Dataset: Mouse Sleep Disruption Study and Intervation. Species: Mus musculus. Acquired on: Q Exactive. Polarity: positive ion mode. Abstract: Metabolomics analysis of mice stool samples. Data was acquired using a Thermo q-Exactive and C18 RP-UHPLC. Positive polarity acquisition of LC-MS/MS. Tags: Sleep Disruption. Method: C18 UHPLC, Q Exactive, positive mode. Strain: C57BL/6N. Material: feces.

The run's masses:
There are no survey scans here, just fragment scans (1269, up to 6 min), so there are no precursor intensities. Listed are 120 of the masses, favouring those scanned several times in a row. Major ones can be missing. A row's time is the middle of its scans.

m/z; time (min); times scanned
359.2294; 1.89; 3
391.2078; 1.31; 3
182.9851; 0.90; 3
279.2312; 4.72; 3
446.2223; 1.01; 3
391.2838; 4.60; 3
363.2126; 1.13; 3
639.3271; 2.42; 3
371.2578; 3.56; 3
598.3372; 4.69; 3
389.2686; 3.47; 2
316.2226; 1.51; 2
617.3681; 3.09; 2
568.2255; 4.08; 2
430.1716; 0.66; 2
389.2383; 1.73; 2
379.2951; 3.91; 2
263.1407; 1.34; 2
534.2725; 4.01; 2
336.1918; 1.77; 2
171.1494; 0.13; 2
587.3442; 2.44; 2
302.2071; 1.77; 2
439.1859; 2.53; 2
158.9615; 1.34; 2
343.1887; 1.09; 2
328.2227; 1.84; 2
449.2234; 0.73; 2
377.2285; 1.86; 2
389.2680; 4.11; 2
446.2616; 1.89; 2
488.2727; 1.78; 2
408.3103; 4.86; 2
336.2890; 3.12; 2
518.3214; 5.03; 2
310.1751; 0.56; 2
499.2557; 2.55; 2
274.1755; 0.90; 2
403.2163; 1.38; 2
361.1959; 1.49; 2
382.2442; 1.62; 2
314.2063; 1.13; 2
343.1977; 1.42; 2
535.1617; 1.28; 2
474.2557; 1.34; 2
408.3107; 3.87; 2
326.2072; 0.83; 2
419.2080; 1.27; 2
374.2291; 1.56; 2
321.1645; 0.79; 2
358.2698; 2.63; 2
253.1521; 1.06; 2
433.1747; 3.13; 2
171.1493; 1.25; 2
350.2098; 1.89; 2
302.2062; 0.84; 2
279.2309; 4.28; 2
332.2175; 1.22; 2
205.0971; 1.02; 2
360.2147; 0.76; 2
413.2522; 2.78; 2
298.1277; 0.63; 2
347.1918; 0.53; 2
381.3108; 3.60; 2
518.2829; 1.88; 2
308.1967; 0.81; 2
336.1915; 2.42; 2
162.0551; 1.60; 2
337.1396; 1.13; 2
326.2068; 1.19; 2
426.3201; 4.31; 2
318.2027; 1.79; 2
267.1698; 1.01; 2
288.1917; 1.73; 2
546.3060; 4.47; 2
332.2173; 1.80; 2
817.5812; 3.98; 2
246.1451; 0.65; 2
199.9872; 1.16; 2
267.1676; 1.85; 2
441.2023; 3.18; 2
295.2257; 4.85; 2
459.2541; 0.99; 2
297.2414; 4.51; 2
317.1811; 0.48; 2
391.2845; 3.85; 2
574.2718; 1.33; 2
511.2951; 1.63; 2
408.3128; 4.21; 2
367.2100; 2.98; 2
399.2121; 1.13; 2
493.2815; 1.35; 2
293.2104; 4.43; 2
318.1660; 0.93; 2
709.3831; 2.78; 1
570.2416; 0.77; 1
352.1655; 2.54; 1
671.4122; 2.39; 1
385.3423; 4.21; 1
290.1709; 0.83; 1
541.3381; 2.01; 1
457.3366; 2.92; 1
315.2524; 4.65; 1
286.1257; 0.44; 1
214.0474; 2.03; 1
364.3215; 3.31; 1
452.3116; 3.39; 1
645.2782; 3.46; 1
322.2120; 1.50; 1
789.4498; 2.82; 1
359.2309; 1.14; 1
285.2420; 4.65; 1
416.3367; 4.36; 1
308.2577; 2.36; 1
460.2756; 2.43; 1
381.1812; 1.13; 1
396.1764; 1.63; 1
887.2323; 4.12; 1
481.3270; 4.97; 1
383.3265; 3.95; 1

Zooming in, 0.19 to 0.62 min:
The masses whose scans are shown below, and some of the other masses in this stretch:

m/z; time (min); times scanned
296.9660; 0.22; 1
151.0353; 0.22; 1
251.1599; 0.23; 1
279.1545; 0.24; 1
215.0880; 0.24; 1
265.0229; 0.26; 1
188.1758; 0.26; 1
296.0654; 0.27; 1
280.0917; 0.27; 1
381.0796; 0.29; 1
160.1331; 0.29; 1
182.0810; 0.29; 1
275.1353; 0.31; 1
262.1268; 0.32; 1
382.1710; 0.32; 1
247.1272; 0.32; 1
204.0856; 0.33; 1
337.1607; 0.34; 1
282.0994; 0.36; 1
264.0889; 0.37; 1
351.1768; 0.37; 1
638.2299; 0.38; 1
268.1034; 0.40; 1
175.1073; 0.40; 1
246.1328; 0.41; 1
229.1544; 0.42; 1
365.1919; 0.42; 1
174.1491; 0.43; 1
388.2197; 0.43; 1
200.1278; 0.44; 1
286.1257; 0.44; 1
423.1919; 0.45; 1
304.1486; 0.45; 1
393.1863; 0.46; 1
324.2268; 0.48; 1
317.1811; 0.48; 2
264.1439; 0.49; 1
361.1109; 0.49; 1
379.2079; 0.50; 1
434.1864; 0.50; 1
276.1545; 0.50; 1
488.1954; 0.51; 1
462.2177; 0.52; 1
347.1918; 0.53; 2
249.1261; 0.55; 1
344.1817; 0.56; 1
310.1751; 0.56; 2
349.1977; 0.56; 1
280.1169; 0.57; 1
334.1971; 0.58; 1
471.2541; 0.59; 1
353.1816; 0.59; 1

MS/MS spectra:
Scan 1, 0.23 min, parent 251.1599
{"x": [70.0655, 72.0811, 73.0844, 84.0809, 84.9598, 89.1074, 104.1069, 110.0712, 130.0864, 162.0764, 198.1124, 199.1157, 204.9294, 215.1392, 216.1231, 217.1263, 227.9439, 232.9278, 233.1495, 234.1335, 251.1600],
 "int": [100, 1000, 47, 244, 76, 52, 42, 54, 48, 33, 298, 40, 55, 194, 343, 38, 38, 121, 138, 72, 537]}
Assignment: Ion C10H23N2O5+, likely [M+H]+ of C10H22N2O5; structure open. Estimated probability 0.99. Likely class: Organooxygen compounds.
Possible structures for C10H22N2O5 [M+H]+ (probability):
NCCCCNCC(=O)C(O)C(O)C(O)CO (in silico) (0.05)
NCCCCNCC1(O)OC(CO)C(O)C1O (in silico) (0.04)
NCCCCNCC1(O)OCC(O)C(O)C1O (in silico) (0.03)
other (0.88)
Fragment ions:
251.1600 = C10H23N2O5+ (precursor)
234.1335 = C10H20NO5+ (NH3 lost)
233.1495 = C10H21N2O4+ (H2O lost)
216.1231 = C10H18NO4+ (H2O + NH3 lost)
215.1392 = C10H19N2O3+ (2 H2O lost)
198.1124 = C10H16NO3+ (2 H2O + NH3 lost)
130.0864 = C6H12NO2+ (C4H11NO3 lost)
104.1069 = C5H14NO+ (C5H9NO4 lost)
89.1074 = C4H13N2+ (C6H10O5 lost)
84.0809 = C5H10N+ (C5H13NO5 lost)
72.0811 = C4H10N+ (C6H13NO5 lost)
70.0655 = C4H8N+ (C6H15NO5 lost)

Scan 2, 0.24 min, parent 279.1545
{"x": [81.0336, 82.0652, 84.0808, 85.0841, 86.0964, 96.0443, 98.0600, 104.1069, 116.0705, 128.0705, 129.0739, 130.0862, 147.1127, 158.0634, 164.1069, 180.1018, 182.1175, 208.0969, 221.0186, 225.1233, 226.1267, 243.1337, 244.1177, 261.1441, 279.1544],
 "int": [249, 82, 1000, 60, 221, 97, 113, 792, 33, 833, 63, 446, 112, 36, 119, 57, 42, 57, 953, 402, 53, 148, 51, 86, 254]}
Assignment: Ion C11H23N2O6+, likely [M+H]+ of C11H22N2O6; structure open. Estimated probability 0.98. Likely class: Carboxylic acids and derivatives.
Possible structures for C11H22N2O6 [M+H]+ (probability):
NC(CCCCNCC(=O)C(O)C(O)CO)C(=O)O (0.40)
NC(CCCCNCC1(O)OCC(O)C1O)C(=O)O (0.23)
other (0.37)
Fragment ions:
279.1544 = C11H23N2O6+ (precursor)
261.1441 = C11H21N2O5+ (H2O lost)
244.1177 = C11H18NO5+ (H2O + NH3 lost)
243.1337 = C11H19N2O4+ (2 H2O lost)
225.1233 = C11H17N2O3+ (3 H2O lost)
208.0969 = C11H14NO3+
182.1175 = C10H16NO2+
180.1018 = C10H14NO2+
164.1069 = C10H14NO+
147.1127 = C6H15N2O2+ (C5H8O4 lost)
130.0862 = C6H12NO2+ (C5H11NO4 lost)
128.0705 = C6H10NO2+ (C5H13NO4 lost)
104.1069 = C5H14NO+ (C6H9NO5 lost)
98.0600 = C5H8NO+ (C6H15NO5 lost)
96.0443 = C5H6NO+
86.0964 = C5H12N+ (C6H11NO6 lost)
84.0808 = C5H10N+ (C6H13NO6 lost)
82.0652 = C5H8N+ (C6H15NO6 lost)
81.0336 = C5H5O+

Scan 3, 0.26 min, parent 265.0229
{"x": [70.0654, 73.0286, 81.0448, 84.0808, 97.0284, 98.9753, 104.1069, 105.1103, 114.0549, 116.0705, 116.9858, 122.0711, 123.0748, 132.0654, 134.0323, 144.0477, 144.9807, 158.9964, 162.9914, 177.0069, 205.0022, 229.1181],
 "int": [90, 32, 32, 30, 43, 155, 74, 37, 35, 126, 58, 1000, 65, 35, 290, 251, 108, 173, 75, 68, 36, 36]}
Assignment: By mass alone: 116.0705 C5H10NO2+, 70.0654 C4H8N+. No confident formula. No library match.

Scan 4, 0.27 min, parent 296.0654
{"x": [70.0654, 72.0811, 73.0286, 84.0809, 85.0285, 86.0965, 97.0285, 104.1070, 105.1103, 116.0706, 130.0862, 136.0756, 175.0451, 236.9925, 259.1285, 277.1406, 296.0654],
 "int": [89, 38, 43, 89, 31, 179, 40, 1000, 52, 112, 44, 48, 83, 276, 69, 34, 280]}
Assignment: C8H20NO6P, seen as [M+K]+; assigned to Glycero-3-phosphocholine, C[N+](C)(C)CCOP(=O)([O-])OCC(O)CO. Estimated probability 0.90. Likely class: Glycerophospholipids.
Possible structures for C8H20NO6P [M+K]+ (probability):
Glycero-3-phosphocholine, C[N+](C)(C)CCOP(=O)([O-])OCC(O)CO (0.90)
other (0.10)
Fragment ions:
296.0654 = C8H20KNO6P+ (precursor)
236.9925 = C5H11KO6P+ (*CCOP(=O)([O-])OCC(O)CO)
136.0756 = C8H10NO+
130.0862 = C6H12NO2+
116.0706 = C5H10NO2+
104.1070 = C5H14NO+ choline
97.0285 = C5H5O2+
86.0965 = C5H12N+
84.0809 = C5H10N+
73.0286 = C3H5O2+
70.0654 = C4H8N+

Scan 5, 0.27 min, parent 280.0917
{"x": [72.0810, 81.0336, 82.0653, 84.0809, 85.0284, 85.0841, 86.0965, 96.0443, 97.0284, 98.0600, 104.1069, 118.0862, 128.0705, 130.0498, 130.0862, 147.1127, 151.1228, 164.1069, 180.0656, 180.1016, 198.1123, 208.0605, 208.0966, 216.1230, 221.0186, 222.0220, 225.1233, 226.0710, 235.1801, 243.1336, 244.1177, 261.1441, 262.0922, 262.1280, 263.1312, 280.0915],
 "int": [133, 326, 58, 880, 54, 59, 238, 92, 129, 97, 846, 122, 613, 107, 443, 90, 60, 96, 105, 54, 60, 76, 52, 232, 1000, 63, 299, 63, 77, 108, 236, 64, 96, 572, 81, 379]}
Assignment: Appears at about the same time as scan 4, and the two masses fit one molecule, C8H20NO6P, as [M+K]+ there and [M+Na]+ here. Tentatively Glycero-3-phosphocholine, C[N+](C)(C)CCOP(=O)([O-])OCC(O)CO or a related isomer (C8H20NO6P, [M+Na]+). Estimated probability 0.66.
Possible structures for C8H20NO6P [M+Na]+ (probability):
Glycero-3-phosphocholine, C[N+](C)(C)CCOP(=O)([O-])OCC(O)CO (0.16)
other (0.84)
Fragment ions:
280.0915 = C8H20NNaO6P+ (precursor)
221.0186 = C5H11NaO6P+ (C3H9N lost)
130.0862 = C6H12NO2+
130.0498 = C5H8NO3+
128.0705 = C6H10NO2+
118.0862 = C5H12NO2+ (C3H8NaO4P lost)
104.1069 = C5H14NO+ (C3H6NaO5P lost)
98.0600 = C5H8NO+
97.0284 = C5H5O2+
96.0443 = C5H6NO+
86.0965 = C5H12N+ (C3H8NaO6P lost)
85.0284 = C4H5O2+
84.0809 = C5H10N+
82.0653 = C5H8N+
81.0336 = C5H5O+
72.0810 = C4H10N+

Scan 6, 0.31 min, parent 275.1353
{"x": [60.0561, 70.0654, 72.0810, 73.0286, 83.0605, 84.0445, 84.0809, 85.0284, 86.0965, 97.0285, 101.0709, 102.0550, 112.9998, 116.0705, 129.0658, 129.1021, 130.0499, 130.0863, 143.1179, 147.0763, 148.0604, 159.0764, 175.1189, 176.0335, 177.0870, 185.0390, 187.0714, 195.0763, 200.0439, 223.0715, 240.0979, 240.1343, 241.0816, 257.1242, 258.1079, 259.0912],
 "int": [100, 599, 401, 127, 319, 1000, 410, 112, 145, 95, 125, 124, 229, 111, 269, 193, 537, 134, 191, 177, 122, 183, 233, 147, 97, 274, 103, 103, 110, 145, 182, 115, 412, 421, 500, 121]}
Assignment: Comes out with scan 4, and together they fit one molecule, C8H20NO6P, as [M+K]+ there and [M+NH4]+ here. From this scan alone: Ion C10H19N4O5+, likely [M+H]+ of C10H18N4O5; structure open. Estimated probability 0.98.
Possible structures for C10H18N4O5 [M+H]+ (probability):
H-Gln-Gln-OH, NC(=O)CCC(N)C(=O)NC(CCC(N)=O)C(=O)O (0.18)
other (0.82)
Fragment ions:
258.1079 = C10H16N3O5+ (NH3 lost)
257.1242 = C10H17N4O4+ (H2O lost)
240.0979 = C10H14N3O4+ (H2O + NH3 lost)
195.0763 = C9H11N2O3+
187.0714 = C7H11N2O4+ (C3H8N2O lost)
177.0870 = C6H13N2O4+ (C4H6N2O lost)
175.1189 = C6H15N4O2+ (C4H4O3 lost)
159.0764 = C6H11N2O3+ (C4H8N2O2 lost)
148.0604 = C5H10NO4+ (C5H9N3O lost)
147.0763 = C5H11N2O3+ (C5H8N2O2 lost)
143.1179 = C7H15N2O+ (C3H4N2O4 lost)
130.0863 = C6H12NO2+ (C4H7N3O3 lost)
130.0499 = C5H8NO3+ (C5H11N3O2 lost)
129.1021 = C6H13N2O+ (C4H6N2O4 lost)
129.0658 = C5H9N2O2+ (C5H10N2O3 lost)
116.0705 = C5H10NO2+ (C5H9N3O3 lost)
102.0550 = C4H8NO2+ (C6H11N3O3 lost)
101.0709 = C4H9N2O+ (C6H10N2O4 lost)
97.0285 = C5H5O2+ (C5H14N4O3 lost)
86.0965 = C5H12N+ (C5H7N3O5 lost)
85.0284 = C4H5O2+ (C6H14N4O3 lost)
84.0809 = C5H10N+ (C5H9N3O5 lost)
84.0445 = C4H6NO+ (C6H13N3O4 lost)
83.0605 = C4H7N2+ (C6H12N2O5 lost)
73.0286 = C3H5O2+
72.0810 = C4H10N+
70.0654 = C4H8N+

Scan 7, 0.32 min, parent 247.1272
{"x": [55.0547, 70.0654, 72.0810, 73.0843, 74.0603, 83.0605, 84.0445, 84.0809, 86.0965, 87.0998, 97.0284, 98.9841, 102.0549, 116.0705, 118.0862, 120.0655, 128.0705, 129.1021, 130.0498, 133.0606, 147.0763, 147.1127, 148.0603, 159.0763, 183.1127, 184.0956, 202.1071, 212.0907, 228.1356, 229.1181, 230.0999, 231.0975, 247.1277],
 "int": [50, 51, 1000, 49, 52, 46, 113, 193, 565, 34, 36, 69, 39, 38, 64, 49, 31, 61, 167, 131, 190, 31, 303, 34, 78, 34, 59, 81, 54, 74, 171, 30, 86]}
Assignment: Ion C10H19N2O5+, likely [M+H]+ of C10H18N2O5; structure open. Estimated probability 0.94. Likely class: Carboxylic acids and derivatives.
Possible structures for C10H18N2O5 [M+H]+ (probability):
Val-Glu, CC(C)C(N)C(=O)NC(CCC(=O)O)C(=O)O (0.16)
other (0.84)
Fragment ions:
247.1277 = C10H19N2O5+ (precursor)
229.1181 = C10H17N2O4+ (H2O lost)
212.0907 = C10H14NO4+ (H2O + NH3 lost)
202.1071 = C9H16NO4+ (CH3NO lost)
183.1127 = C9H15N2O2+ (CH2O2 + H2O lost)
148.0603 = C5H10NO4+ (C5H9NO lost)
147.0763 = C5H11N2O3+ (C5H8O2 lost)
133.0606 = C4H9N2O3+ (C6H10O2 lost)
130.0498 = C5H8NO3+ (C5H11NO2 lost)
129.1021 = C6H13N2O+ (C4H6O4 lost)
118.0862 = C5H12NO2+ (C5H7NO3 lost)
86.0965 = C5H12N+ (C5H7NO5 lost)
84.0809 = C5H10N+ (C5H9NO5 lost)
84.0445 = C4H6NO+ (C6H13NO4 lost)
83.0605 = C4H7N2+ (C6H12O5 lost)
74.0603 = C3H8NO+ (C7H11NO4 lost)
72.0810 = C4H10N+ (C6H9NO5 lost)
70.0654 = C4H8N+ (C6H11NO5 lost)
55.0547 = C4H7+ (C6H12N2O5 lost)

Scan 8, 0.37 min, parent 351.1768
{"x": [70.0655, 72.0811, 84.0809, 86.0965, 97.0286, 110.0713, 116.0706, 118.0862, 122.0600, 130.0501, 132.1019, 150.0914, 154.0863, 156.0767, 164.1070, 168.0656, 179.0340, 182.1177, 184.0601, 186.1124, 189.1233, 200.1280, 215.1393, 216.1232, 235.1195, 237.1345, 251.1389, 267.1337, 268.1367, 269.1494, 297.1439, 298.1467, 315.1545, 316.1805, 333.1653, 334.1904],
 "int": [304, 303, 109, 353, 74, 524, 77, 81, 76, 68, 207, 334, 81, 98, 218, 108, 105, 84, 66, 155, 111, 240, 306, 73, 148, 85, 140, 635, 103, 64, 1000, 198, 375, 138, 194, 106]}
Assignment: Ion C14H27N2O8+, likely [M+H]+ of C14H26N2O8; structure open. Estimated probability 0.91.
Fragment ions:
333.1653 = C14H25N2O7+ (H2O lost)
315.1545 = C14H23N2O6+ (2 H2O lost)
297.1439 = C14H21N2O5+ (3 H2O lost)
269.1494 = C13H21N2O4+
267.1337 = C13H19N2O4+
251.1389 = C13H19N2O3+
237.1345 = C10H21O6+ (C4H6N2O2 lost)
216.1232 = C10H18NO4+ (C4H9NO4 lost)
215.1393 = C10H19N2O3+ (C4H8O5 lost)
200.1280 = C10H18NO3+ (C4H9NO5 lost)
189.1233 = C8H17N2O3+ (C6H10O5 lost)
186.1124 = C9H16NO3+ (C5H11NO5 lost)
184.0601 = C8H10NO4+
182.1177 = C10H16NO2+ (C4H11NO6 lost)
179.0340 = C9H7O4+
168.0656 = C8H10NO3+
164.1070 = C10H14NO+
154.0863 = C8H12NO2+ (C6H15NO6 lost)
150.0914 = C9H12NO+
132.1019 = C6H14NO2+
130.0501 = C5H8NO3+
122.0600 = C7H8NO+
118.0862 = C5H12NO2+
116.0706 = C5H10NO2+
97.0286 = C5H5O2+
86.0965 = C5H12N+
84.0809 = C5H10N+
72.0811 = C4H10N+
70.0655 = C4H8N+

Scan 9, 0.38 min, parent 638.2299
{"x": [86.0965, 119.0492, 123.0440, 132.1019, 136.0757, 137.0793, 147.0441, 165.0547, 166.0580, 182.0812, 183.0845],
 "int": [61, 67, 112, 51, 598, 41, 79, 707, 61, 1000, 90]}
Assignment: Best ion formula, uncertain: C26H40NO17+. Estimated probability 0.65. Likely class: Carboxylic acids and derivatives.
Fragment ions:
182.0812 = C9H12NO3+
165.0547 = C9H9O3+
147.0441 = C9H7O2+
136.0757 = C8H10NO+
132.1019 = C6H14NO2+
123.0440 = C7H7O2+
119.0492 = C8H7O+
86.0965 = C5H12N+

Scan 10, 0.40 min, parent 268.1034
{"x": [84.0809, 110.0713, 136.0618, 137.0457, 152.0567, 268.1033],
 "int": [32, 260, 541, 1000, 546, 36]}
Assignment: Ion C10H14N5O4+, likely [M+H]+ of C10H13N5O4; structure open. Estimated probability 0.99. Likely class: Purine nucleosides.
Possible structures for C10H13N5O4 [M+H]+ (probability):
2'-Deoxyguanosine, N=c1nc(O)c2ncn(C3CC(O)C(CO)O3)c2[nH]1 (0.14)
other (0.86)
Fragment ions:
268.1033 = C10H14N5O4+ (precursor)
152.0567 = C5H6N5O+ (C5H8O3 lost)
137.0457 = C5H5N4O+ (C5H9NO3 lost)
136.0618 = C5H6N5+ (C5H8O4 lost)
110.0713 = C5H8N3+ (C5H6N2O4 lost)

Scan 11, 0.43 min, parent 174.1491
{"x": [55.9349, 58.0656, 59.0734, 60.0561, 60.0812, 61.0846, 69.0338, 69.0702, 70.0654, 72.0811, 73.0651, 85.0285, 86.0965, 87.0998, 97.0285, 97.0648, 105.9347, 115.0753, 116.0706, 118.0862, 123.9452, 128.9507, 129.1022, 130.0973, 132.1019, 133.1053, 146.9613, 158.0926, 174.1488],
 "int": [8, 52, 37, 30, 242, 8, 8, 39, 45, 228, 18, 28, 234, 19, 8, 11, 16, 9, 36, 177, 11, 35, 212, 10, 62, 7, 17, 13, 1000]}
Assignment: The ion is C9H20NO2+. Estimated probability 1.00.
Fragment ions:
174.1488 = C9H20NO2+ (precursor)
132.1019 = C6H14NO2+ (C3H6 lost)
118.0862 = C5H12NO2+ (C4H8 lost)
116.0706 = C5H10NO2+ (C4H10 lost)
97.0648 = C6H9O+
86.0965 = C5H12N+ (C4H8O2 lost)
85.0285 = C4H5O2+
73.0651 = C4H9O+ (C5H11NO lost)
72.0811 = C4H10N+ (C5H10O2 lost)
70.0654 = C4H8N+ (C5H12O2 lost)
69.0702 = C5H9+ (C4H11NO2 lost)
60.0812 = C3H10N+ (C6H10O2 lost)
58.0656 = C3H8N+ (C6H12O2 lost)

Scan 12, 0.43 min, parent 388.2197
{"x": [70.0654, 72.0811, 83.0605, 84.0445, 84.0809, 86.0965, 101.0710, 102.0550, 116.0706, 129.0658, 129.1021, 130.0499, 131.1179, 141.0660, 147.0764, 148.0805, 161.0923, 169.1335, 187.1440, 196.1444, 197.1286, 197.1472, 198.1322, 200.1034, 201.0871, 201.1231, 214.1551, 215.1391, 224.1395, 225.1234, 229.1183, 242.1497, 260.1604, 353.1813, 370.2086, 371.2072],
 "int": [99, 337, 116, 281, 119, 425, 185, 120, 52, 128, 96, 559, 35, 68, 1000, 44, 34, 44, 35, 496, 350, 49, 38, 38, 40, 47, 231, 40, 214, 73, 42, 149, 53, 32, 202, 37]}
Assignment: Ion C16H30N5O6+, likely [M+H]+ of C16H29N5O6; structure open. Estimated probability 0.98. Likely class: Polypeptides.
Possible structures for C16H29N5O6 [M+H]+ (probability):
Gln-Leu-Gln, CC(C)CC(NC(=O)C(N)CCC(N)=O)C(=O)NC(CCC(N)=O)C(=O)O (0.43)
Gln-Ile-Gln, CCC(C)C(NC(=O)C(N)CCC(N)=O)C(=O)NC(CCC(N)=O)C(=O)O (0.06)
other (0.51)
Fragment ions:
370.2086 = C16H28N5O5+ (H2O lost)
260.1604 = C11H22N3O4+ (C5H8N2O2 lost)
242.1497 = C11H20N3O3+ (C5H10N2O3 lost)
229.1183 = C10H17N2O4+ (C6H13N3O2 lost)
225.1234 = C11H17N2O3+ (C5H13N3O3 lost)
224.1395 = C11H18N3O2+ (C5H12N2O4 lost)
214.1551 = C10H20N3O2+ (C6H10N2O4 lost)
201.1231 = C9H17N2O3+ (C7H13N3O3 lost)
201.0871 = C8H13N2O4+ (C8H17N3O2 lost)
197.1286 = C10H17N2O2+ (C6H13N3O4 lost)
196.1444 = C10H18N3O+ (C6H12N2O5 lost)
169.1335 = C9H17N2O+
147.0764 = C5H11N2O3+
141.0660 = C6H9N2O2+
130.0499 = C5H8NO3+
129.1021 = C6H13N2O+
129.0658 = C5H9N2O2+
116.0706 = C5H10NO2+
102.0550 = C4H8NO2+
101.0710 = C4H9N2O+
86.0965 = C5H12N+
84.0809 = C5H10N+
84.0445 = C4H6NO+
83.0605 = C4H7N2+
72.0811 = C4H10N+
70.0654 = C4H8N+

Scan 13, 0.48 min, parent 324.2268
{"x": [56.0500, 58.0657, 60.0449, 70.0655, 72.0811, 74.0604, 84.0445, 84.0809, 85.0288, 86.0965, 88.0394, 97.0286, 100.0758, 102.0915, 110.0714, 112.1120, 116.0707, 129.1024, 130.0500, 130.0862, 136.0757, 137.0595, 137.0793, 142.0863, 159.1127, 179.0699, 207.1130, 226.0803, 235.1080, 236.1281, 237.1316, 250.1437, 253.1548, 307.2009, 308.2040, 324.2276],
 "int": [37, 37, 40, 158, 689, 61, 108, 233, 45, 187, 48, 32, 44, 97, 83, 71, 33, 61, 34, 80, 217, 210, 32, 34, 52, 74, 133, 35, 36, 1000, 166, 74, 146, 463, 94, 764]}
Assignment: Ion C17H30N3O3+, likely [M+H]+ of C17H29N3O3; structure open. Estimated probability 0.95.
Possible structures for C17H29N3O3 [M+H]+ (probability):
COc1cc(CCC(=O)NCCCCNCCCN)ccc1O (in silico) (0.08)
COc1cc(CCC(=O)NCCCNCCCCN)ccc1O (in silico) (0.06)
COc1ccc(CCC(=O)NCCCNCCCCN)cc1O (in silico) (0.03)
other (0.83)
Fragment ions:
324.2276 = C17H30N3O3+ (precursor)
307.2009 = C17H27N2O3+ (NH3 lost)
253.1548 = C13H21N2O3+ (C4H9N lost)
250.1437 = C14H20NO3+ (C3H10N2 lost)
236.1281 = C13H18NO3+ (C4H12N2 lost)
207.1130 = C11H15N2O2+ (C6H15NO lost)
179.0699 = C10H11O3+ (C7H19N3 lost)
159.1127 = C7H15N2O2+ (C10H15NO lost)
137.0595 = C8H9O2+ (C9H21N3O lost)
136.0757 = C8H10NO+ (C9H20N2O2 lost)
130.0862 = C6H12NO2+ (C11H18N2O lost)
129.1024 = C6H13N2O+ (C11H17NO2 lost)
112.1120 = C7H14N+
110.0714 = C5H8N3+
102.0915 = C5H12NO+
100.0758 = C5H10NO+
88.0394 = C3H6NO2+
86.0965 = C5H12N+
85.0288 = C4H5O2+
84.0809 = C5H10N+
84.0445 = C4H6NO+
74.0604 = C3H8NO+
72.0811 = C4H10N+
70.0655 = C4H8N+
60.0449 = C2H6NO+

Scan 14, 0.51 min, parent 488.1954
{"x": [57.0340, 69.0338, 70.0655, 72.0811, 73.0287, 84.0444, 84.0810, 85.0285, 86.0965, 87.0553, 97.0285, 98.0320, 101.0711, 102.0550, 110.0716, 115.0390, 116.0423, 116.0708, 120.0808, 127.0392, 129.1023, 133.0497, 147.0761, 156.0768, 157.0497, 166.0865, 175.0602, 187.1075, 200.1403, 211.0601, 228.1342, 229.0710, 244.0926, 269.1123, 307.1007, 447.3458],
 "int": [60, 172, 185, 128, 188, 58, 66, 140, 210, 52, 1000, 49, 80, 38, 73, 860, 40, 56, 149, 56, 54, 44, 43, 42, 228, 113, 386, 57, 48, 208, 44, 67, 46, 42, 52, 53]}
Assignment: The ion is C18H34NO14+. Estimated probability 1.00. Likely class: Organooxygen compounds.
Fragment ions:
307.1007 = C12H19O9+ (C6H15NO5 lost)
229.0710 = C10H13O6+
211.0601 = C10H11O5+
175.0602 = C7H11O5+
166.0865 = C9H12NO2+
157.0497 = C7H9O4+
133.0497 = C5H9O4+
127.0392 = C6H7O3+
115.0390 = C5H7O3+
97.0285 = C5H5O2+
85.0285 = C4H5O2+
73.0287 = C3H5O2+
69.0338 = C4H5O+
57.0340 = C3H5O+

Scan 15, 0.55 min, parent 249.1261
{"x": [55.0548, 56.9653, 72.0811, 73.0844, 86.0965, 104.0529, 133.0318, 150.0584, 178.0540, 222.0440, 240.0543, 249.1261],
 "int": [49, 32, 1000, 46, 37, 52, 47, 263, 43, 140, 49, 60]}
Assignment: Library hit: CSCCC(NC(=O)C(N)C(C)C)C(=O)O; C10H20N2O3S; [M+H]+. (Organic acids and derivatives > Carboxylic acids and derivatives).
Fragment ions:
249.1261 = C10H21N2O3S+ (precursor)
150.0584 = C5H12NO2S+ (*NC(CCSC)C(=O)O)
133.0318 = C5H9O2S+ (*C(CCSC)C(=O)O)
104.0529 = C4H10NS+ (C6H11NO3 lost)
86.0965 = C5H12N+ (C5H9NO3S lost)
72.0811 = C4H10N+ valine immonium
55.0548 = C4H7+ (C6H14N2O3S lost)

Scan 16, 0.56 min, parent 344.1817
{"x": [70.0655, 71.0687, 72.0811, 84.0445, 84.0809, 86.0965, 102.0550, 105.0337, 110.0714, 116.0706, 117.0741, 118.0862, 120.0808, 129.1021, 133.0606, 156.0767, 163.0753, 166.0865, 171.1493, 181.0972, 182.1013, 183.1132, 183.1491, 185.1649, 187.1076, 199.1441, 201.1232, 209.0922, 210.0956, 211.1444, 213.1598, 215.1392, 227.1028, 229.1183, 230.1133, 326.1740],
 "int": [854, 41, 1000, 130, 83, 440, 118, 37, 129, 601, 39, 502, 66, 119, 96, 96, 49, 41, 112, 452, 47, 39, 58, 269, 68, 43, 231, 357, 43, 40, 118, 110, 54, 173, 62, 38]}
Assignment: Ion C15H26N3O6+, likely [M+H]+ of C15H25N3O6; structure open. Estimated probability 0.99. Likely class: Carboxylic acids and derivatives.
Fragment ions:
230.1133 = C9H16N3O4+ (C6H10O2 lost)
229.1183 = C10H17N2O4+ (C5H9NO2 lost)
227.1028 = C10H15N2O4+ (C5H11NO2 lost)
215.1392 = C10H19N2O3+ (C5H7NO3 lost)
213.1598 = C11H21N2O2+ (C4H5NO4 lost)
209.0922 = C10H13N2O3+ (C5H13NO3 lost)
201.1232 = C9H17N2O3+ (C6H9NO3 lost)
199.1441 = C10H19N2O2+ (C5H7NO4 lost)
187.1076 = C8H15N2O3+ (C7H11NO3 lost)
185.1649 = C10H21N2O+ (C5H5NO5 lost)
183.1491 = C10H19N2O+ (C5H7NO5 lost)
181.0972 = C9H13N2O2+ (C6H13NO4 lost)
171.1493 = C9H19N2O+ (C6H7NO5 lost)
166.0865 = C9H12NO2+ (C6H14N2O4 lost)
163.0753 = C10H11O2+ (C5H15N3O4 lost)
156.0767 = C6H10N3O2+ (C9H16O4 lost)
133.0606 = C4H9N2O3+
129.1021 = C6H13N2O+
118.0862 = C5H12NO2+
116.0706 = C5H10NO2+
110.0714 = C5H8N3+
102.0550 = C4H8NO2+
86.0965 = C5H12N+
84.0809 = C5H10N+
84.0445 = C4H6NO+
72.0811 = C4H10N+
70.0655 = C4H8N+

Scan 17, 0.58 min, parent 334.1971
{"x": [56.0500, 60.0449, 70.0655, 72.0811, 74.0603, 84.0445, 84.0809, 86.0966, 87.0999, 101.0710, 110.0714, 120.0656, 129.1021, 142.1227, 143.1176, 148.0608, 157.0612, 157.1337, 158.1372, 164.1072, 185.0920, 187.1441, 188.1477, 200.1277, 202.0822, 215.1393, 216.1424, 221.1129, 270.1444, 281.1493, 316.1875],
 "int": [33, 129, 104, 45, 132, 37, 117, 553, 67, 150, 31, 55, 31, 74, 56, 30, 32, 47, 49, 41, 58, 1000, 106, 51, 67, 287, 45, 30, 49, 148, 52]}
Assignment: Ion C14H28N3O6+, likely [M+H]+ of C14H27N3O6; structure open. Estimated probability 0.95. Likely class: Polypeptides.
Possible structures for C14H27N3O6 [M+H]+ (probability):
Thr-Leu-Thr, CC(C)CC(NC(=O)C(N)C(C)O)C(=O)NC(C(=O)O)C(C)O (0.19)
Thr-Ile-Thr, CCC(C)C(NC(=O)C(N)C(C)O)C(=O)NC(C(=O)O)C(C)O (0.11)
other (0.70)
Fragment ions:
316.1875 = C14H26N3O5+ (H2O lost)
281.1493 = C14H21N2O4+ (2 H2O + NH3 lost)
270.1444 = C12H20N3O4+
215.1393 = C10H19N2O3+ (C4H9NO3 lost)
202.0822 = C7H12N3O4+ (C7H16O2 lost)
200.1277 = C10H18NO3+ (C4H10N2O3 lost)
187.1441 = C9H19N2O2+ (C5H9NO4 lost)
185.0920 = C8H13N2O3+ (C6H15NO3 lost)
164.1072 = C10H14NO+
157.1337 = C8H17N2O+ (C6H11NO5 lost)
143.1176 = C7H15N2O+ (C7H13NO5 lost)
142.1227 = C8H16NO+ (C6H12N2O5 lost)
101.0710 = C4H9N2O+
86.0966 = C5H12N+
84.0809 = C5H10N+
74.0603 = C3H8NO+
72.0811 = C4H10N+
70.0655 = C4H8N+
60.0449 = C2H6NO+

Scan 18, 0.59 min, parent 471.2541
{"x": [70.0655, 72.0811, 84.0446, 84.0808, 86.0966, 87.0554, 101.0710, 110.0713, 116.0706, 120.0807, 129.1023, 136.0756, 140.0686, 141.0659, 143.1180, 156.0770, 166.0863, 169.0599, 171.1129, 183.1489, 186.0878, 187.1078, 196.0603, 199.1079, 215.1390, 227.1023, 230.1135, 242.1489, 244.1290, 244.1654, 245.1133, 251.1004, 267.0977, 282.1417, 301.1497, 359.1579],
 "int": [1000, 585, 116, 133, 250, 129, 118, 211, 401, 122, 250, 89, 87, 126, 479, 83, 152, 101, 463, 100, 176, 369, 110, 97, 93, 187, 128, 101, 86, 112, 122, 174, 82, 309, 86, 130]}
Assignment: Ion C20H35N6O7+, likely [M+H]+ of C20H34N6O7; structure open. Estimated probability 0.96. Likely class: Polypeptides.
Fragment ions:
301.1497 = C12H21N4O5+ (C8H14N2O2 lost)
282.1417 = C8H20N5O6+ (C12H15NO lost)
267.0977 = C12H15N2O5+
244.1654 = C11H22N3O3+
244.1290 = C10H18N3O4+
242.1489 = C11H20N3O3+
230.1135 = C9H16N3O4+
215.1390 = C10H19N2O3+
199.1079 = C9H15N2O3+
187.1078 = C8H15N2O3+
186.0878 = C7H12N3O3+
183.1489 = C10H19N2O+
171.1129 = C8H15N2O2+
169.0599 = C7H9N2O3+
166.0863 = C9H12NO2+
156.0770 = C6H10N3O2+
143.1180 = C7H15N2O+
141.0659 = C6H9N2O2+
136.0756 = C8H10NO+
129.1023 = C6H13N2O+
116.0706 = C5H10NO2+
110.0713 = C5H8N3+
101.0710 = C4H9N2O+
87.0554 = C3H7N2O+
86.0966 = C5H12N+
84.0808 = C5H10N+
84.0446 = C4H6NO+
72.0811 = C4H10N+
70.0655 = C4H8N+

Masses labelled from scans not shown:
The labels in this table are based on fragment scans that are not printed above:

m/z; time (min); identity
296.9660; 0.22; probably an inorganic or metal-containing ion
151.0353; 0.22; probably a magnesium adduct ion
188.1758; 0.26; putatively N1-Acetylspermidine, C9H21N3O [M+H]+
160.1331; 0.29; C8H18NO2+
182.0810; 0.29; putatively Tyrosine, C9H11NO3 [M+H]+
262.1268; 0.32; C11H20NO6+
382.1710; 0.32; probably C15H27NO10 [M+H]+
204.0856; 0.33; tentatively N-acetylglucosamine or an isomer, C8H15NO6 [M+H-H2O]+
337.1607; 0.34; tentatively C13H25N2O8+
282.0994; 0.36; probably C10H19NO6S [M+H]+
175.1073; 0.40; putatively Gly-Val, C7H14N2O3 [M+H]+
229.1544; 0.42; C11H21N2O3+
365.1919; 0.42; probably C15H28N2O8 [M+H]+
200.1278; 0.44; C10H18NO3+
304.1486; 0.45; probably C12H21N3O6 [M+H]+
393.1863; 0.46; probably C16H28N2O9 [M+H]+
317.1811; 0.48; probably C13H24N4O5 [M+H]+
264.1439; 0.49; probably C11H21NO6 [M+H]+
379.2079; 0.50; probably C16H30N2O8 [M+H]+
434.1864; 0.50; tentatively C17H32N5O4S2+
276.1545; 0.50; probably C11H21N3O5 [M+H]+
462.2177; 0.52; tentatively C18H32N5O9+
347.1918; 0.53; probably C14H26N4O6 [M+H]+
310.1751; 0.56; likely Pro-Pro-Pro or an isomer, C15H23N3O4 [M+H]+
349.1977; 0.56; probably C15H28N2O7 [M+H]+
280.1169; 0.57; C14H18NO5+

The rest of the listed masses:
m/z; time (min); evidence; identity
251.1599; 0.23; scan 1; probably C10H22N2O5 [M+H]+
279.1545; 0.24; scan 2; probably C11H22N2O6 [M+H]+
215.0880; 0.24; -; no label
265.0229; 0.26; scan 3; no label
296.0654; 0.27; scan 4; Glycero-3-phosphocholine, C8H20NO6P [M+K]+
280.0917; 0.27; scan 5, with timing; probably [M+Na]+ of the molecule that gives 296.0654 (Glycero-3-phosphocholine)
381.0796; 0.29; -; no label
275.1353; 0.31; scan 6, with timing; probably C10H18N4O5 [M+H]+, though it may just be [M+NH4]+ of the molecule that gives 296.0654 (Glycero-3-phosphocholine)
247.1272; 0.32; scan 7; probably C10H18N2O5 [M+H]+
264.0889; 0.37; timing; probably [M+H-H2O]+ of the molecule that gives 282.0994 (C10H19NO6S)
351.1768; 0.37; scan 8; probably C14H26N2O8 [M+H]+
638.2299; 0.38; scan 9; tentatively C26H40NO17+
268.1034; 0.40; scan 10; probably C10H13N5O4 [M+H]+
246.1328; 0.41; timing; probably [M+H-H2O]+ of the molecule that gives 264.1439 (C11H21NO6)
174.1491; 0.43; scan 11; C9H20NO2+
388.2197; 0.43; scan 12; probably C16H29N5O6 [M+H]+
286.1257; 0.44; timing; probably [M+Na]+ of the molecule that gives 264.1439 (C11H21NO6)
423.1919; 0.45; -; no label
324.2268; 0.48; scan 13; probably C17H29N3O3 [M+H]+
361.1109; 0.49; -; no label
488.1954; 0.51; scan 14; C18H34NO14+
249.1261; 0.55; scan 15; putatively CSCCC(NC(=O)C(N)C(C)C)C(=O)O, C10H20N2O3S [M+H]+
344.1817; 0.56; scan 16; probably C15H25N3O6 [M+H]+
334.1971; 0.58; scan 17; probably C14H27N3O6 [M+H]+
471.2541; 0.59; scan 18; probably C20H34N6O7 [M+H]+
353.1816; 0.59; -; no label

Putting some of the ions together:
- At 0.27 min, 2 masses probably come from one molecule, Glycero-3-phosphocholine (C8H20NO6P): 296.0654 [M+K]+ and 280.0917 [M+Na]+.
- At 0.36 min, 2 masses probably come from one molecule, C10H19NO6S: 282.0994 [M+H]+ and 264.0889 [M+H-H2O]+.
- At 0.49 min, 3 masses probably come from one molecule, C11H21NO6: 264.1439 [M+H]+, 286.1257 [M+Na]+ and 246.1328 [M+H-H2O]+.